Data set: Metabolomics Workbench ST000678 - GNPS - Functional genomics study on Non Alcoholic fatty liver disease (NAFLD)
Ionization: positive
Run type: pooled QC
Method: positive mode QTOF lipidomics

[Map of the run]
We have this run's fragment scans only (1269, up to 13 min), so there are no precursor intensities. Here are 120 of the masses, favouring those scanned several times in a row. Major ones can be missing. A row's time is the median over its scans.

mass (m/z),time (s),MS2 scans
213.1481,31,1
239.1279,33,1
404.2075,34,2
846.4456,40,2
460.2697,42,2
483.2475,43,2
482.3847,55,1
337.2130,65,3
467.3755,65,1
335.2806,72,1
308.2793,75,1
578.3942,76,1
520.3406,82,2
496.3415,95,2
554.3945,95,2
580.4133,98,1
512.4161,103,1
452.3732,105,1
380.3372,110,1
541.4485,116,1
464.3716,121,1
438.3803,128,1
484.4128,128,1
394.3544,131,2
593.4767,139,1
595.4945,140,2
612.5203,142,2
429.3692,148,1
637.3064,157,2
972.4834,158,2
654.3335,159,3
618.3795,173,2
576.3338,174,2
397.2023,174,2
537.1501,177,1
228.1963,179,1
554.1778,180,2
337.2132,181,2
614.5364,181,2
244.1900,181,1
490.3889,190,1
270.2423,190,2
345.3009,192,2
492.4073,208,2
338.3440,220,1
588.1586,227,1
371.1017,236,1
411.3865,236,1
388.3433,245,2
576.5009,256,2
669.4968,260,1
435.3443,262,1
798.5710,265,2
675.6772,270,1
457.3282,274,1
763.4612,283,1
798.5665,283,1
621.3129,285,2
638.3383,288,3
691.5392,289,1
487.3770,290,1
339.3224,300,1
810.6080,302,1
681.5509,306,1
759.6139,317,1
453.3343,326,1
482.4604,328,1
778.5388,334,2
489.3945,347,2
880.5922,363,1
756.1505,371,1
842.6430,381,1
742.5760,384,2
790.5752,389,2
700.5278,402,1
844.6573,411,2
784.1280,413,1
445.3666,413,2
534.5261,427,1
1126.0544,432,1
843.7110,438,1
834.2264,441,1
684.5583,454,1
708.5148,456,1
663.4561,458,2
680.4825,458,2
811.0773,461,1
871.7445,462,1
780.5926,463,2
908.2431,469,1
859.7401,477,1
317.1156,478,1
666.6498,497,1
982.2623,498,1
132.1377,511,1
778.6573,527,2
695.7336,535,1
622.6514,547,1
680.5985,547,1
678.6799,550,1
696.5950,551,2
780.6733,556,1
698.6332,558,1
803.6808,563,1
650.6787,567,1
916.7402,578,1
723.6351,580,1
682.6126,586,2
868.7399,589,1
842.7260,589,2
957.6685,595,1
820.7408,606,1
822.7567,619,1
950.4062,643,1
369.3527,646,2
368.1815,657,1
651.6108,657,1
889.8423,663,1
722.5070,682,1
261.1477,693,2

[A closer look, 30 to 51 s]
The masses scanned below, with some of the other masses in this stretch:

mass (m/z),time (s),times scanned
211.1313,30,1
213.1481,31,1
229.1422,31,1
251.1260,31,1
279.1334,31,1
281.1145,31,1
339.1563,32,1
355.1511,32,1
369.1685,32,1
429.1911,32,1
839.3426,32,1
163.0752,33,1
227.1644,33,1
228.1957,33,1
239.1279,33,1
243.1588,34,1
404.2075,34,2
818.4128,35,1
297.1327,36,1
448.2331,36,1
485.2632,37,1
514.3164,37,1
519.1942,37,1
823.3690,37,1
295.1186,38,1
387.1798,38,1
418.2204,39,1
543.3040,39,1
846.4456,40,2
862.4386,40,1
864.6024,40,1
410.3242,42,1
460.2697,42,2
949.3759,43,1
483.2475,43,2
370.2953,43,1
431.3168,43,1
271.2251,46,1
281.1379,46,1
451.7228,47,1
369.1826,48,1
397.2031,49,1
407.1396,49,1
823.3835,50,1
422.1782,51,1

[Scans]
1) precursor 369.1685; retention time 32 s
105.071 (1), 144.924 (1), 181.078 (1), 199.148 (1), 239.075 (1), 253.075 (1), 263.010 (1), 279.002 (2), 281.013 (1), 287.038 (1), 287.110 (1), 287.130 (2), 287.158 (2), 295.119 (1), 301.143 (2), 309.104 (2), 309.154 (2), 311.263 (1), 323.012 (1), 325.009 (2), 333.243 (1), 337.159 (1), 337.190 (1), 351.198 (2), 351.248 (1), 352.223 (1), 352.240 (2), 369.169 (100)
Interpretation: Ion formula probably C20H26NaO5+.

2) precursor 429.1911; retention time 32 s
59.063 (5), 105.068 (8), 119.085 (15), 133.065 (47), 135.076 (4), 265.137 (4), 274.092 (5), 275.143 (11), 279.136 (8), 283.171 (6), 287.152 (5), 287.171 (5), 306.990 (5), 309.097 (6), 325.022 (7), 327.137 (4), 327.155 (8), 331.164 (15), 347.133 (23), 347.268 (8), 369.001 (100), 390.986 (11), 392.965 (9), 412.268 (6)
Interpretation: Ion formula probably C24H29O7+. This ion alone may not settle the call.

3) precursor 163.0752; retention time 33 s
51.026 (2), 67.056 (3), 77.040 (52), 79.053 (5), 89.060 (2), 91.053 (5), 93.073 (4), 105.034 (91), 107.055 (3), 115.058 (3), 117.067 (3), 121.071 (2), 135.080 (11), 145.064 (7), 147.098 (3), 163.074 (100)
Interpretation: Ion formula probably C10H11O2+. Possibly formed in the source. Confidence 0.68.
Peaks:
- 91.053 = C7H7+ loss of C3H4O2
- 105.034 = C7H5O+ loss of C3H6O
- 135.080 = C9H11O+ loss of CO
- 145.064 = C10H9O+ loss of H2O
- 163.074 = C10H11O2+ (precursor)

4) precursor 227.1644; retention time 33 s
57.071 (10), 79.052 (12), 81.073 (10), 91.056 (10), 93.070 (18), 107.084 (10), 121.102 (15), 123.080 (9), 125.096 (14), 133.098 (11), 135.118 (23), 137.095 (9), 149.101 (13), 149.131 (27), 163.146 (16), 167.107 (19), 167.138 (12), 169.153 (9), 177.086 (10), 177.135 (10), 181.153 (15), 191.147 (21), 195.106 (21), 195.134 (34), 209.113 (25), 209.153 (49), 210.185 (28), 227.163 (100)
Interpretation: Ion formula C13H23O3+; adduct and structure open.

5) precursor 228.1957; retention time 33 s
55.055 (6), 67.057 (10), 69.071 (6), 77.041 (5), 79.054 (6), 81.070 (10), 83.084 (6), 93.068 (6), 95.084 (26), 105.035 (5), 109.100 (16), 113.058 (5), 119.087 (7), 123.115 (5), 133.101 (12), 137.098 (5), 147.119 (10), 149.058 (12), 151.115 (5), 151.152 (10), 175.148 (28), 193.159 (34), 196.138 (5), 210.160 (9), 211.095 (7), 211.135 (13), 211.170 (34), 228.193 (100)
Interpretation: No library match. Formula candidates: C13H26NO2+, score 0.92. If right, neutral C13H25NO2, [M+H]+. If C13H26NO2+: assigned product ions: 211.170 C13H23O2+, 193.159 C13H21O+, 175.148 C13H19+, 133.101 C10H13+, 83.084 C6H11+, 81.070 C6H9+, 79.054 C6H7+, 69.071 C5H9+, 55.055 C4H7+. Neutral losses: H2O + NH3 to 193.159.

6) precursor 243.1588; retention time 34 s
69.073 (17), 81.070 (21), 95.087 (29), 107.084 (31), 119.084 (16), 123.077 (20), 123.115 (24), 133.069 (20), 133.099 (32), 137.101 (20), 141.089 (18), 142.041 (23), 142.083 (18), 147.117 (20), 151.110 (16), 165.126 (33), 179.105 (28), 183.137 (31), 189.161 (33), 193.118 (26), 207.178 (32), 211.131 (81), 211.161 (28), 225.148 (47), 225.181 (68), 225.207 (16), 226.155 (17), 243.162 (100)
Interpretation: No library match. No confident formula. Neutral losses: H2O to 225.148, CH4O to 211.131, C2H4O2 to 183.137. By mass alone: 81.070 C6H9+.

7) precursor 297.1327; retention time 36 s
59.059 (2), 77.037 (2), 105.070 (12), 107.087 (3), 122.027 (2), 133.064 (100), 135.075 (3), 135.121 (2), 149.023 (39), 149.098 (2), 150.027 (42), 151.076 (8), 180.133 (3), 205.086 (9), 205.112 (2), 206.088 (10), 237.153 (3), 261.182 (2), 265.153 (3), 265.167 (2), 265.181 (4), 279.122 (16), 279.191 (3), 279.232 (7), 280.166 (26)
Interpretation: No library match. No confident formula. Neutral losses: H2O to 279.122. By mass alone: 105.070 C8H9+.

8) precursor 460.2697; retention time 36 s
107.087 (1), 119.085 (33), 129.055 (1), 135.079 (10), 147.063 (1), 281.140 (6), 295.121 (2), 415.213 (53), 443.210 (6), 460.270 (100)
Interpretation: Ion formula probably C26H38NO6+. Confidence 0.59.
Peaks:
- 119.085 = C9H11+
- 281.140 = C15H21O5+
- 415.213 = C24H31O6+ loss of C2H7N
- 460.270 = C26H38NO6+ (precursor)

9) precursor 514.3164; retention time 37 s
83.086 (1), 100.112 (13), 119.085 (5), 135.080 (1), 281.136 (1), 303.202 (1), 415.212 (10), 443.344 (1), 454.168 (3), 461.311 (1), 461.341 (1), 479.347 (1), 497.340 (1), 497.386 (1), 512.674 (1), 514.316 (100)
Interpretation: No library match. Formula candidates: C30H44NO6+, score 0.31. By mass alone: 119.085 C9H11+, 100.112 C6H14N+, 83.086 C6H11+.

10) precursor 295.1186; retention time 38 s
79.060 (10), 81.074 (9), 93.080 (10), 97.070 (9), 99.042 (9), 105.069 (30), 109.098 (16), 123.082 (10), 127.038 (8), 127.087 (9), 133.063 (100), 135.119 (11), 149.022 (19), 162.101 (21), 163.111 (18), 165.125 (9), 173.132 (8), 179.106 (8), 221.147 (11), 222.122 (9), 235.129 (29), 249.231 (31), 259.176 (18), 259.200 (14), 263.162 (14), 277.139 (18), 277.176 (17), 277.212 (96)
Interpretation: Ion formula probably C15H19O6+.

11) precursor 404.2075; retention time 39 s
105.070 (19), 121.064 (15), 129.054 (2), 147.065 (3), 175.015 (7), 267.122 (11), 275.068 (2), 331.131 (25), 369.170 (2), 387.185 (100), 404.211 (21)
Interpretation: Ion formula probably C22H30NO6+.

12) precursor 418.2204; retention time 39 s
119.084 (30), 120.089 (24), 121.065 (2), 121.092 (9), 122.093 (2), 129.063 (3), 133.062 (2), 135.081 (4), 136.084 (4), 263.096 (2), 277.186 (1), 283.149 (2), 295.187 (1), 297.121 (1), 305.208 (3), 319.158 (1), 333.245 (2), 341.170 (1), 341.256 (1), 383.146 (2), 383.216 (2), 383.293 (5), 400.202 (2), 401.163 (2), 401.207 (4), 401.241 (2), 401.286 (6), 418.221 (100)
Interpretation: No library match. No confident formula. By mass alone: 135.081 C9H11O+, 121.065 C8H9O+.

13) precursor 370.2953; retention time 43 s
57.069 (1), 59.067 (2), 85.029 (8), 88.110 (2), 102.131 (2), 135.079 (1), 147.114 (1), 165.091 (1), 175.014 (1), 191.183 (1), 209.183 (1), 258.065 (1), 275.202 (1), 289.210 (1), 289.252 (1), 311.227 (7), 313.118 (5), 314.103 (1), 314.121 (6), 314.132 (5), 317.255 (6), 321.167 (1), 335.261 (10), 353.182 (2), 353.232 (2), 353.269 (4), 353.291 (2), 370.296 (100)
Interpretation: Ion formula probably C21H40NO4+.

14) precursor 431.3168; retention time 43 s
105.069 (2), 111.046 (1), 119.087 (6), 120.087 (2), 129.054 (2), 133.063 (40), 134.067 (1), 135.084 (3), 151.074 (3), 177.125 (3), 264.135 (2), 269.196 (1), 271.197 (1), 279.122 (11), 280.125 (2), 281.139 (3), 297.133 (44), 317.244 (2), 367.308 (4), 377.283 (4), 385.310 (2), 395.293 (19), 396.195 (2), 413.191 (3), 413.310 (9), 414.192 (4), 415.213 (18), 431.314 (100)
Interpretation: Ion formula probably C27H43O4+. The call may need more than this one scan.

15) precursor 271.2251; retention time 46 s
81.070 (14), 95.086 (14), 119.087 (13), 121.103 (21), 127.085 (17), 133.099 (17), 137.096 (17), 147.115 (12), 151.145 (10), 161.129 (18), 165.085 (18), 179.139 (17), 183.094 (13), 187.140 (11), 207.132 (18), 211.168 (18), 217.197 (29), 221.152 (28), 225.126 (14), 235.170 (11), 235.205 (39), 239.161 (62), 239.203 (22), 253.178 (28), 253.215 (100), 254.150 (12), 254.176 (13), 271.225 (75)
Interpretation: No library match. No confident formula.

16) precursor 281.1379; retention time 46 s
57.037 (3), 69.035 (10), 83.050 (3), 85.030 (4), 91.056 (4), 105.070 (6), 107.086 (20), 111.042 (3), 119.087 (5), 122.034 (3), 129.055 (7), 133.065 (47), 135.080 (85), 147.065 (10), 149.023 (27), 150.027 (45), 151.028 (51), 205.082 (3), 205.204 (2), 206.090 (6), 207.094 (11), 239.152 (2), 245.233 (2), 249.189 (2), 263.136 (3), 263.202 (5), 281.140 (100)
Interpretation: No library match. No confident formula. Neutral losses: C6H10O4 to 135.080. By mass alone: 129.055 C6H9O3+, 107.086 C8H11+, 105.070 C8H9+.

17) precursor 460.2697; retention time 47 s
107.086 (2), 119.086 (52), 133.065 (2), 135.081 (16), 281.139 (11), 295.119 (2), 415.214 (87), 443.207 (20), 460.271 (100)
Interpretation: Ion formula probably C26H38NO6+. Confidence 0.59.
Peaks:
- 119.086 = C9H11+
- 135.081 = C9H11O+
- 281.139 = C15H21O5+
- 415.214 = C24H31O6+ loss of C2H7N
- 460.271 = C26H38NO6+ (precursor)

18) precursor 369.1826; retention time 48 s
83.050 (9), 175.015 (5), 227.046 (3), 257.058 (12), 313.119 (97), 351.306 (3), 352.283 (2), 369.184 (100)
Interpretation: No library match. Formula candidates: C19H30O5P+, score 0.35. Neutral losses: C4H8 to 313.119.

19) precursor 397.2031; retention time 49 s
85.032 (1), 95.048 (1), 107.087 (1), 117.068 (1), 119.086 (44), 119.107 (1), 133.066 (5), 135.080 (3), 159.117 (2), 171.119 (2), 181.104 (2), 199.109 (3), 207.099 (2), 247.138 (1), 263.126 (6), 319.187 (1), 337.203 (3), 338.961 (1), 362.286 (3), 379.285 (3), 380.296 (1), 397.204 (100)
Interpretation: Ion formula C24H29O5+; adduct and structure open. A better scan would help confirm this. Confidence 0.94.
Candidates for C24H30O6 [M+H-H2O]+, with the chance of each:
- Dimethyldibenzylidene sorbitol, Cc1ccc(C2OC3COC(c4ccc(C)c(C)c4)OC3C(C(O)CO)O2)cc1C, p=0.17
- Cc1ccc(C)c(C2OC3COC(c4cc(C)ccc4C)OC3C(C(O)CO)O2)c1, p=0.06
- other, p=0.77
Peaks:
- 119.086 = C9H11+
- 133.066 = C9H9O+
- 135.080 = C9H11O+
- 263.126 = C15H19O4+
- 397.204 = C24H29O5+ (precursor)

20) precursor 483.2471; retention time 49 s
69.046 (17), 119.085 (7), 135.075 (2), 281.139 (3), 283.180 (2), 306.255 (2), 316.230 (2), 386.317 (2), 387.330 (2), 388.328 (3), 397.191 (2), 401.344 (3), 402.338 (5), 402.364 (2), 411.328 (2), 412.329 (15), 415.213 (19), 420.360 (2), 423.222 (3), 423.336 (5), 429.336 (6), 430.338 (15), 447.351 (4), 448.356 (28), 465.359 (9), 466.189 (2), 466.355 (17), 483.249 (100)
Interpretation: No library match. No confident formula. Neutral losses: C2H4O2 to 423.222. By mass alone: 119.085 C9H11+.

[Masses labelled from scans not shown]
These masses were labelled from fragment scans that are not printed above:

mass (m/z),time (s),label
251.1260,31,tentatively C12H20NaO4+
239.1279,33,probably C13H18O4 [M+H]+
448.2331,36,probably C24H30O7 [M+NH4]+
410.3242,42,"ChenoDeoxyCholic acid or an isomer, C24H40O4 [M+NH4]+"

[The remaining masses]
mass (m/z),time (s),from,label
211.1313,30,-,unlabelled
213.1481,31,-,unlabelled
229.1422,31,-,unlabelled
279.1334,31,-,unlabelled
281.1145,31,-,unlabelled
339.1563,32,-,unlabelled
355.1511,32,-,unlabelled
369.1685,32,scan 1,tentatively C20H26NaO5+
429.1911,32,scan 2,tentatively C24H29O7+
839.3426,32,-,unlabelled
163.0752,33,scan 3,tentatively C10H11O2+
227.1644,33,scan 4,probably C13H23O3+
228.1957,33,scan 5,unlabelled
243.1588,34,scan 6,unlabelled
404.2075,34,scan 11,tentatively C22H30NO6+
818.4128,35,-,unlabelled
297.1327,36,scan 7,unlabelled
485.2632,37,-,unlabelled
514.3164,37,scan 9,unlabelled
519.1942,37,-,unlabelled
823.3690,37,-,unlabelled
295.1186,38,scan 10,tentatively C15H19O6+
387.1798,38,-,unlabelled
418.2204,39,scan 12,unlabelled
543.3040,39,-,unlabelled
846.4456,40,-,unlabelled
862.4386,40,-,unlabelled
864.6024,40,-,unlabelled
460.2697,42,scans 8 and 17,tentatively C26H38NO6+
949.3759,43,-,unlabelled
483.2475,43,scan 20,unlabelled
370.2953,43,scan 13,tentatively C21H40NO4+
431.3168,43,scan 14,tentatively C27H43O4+
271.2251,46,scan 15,unlabelled
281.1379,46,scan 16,unlabelled
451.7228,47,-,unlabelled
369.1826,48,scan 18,unlabelled
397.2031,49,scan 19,probably C24H29O5+
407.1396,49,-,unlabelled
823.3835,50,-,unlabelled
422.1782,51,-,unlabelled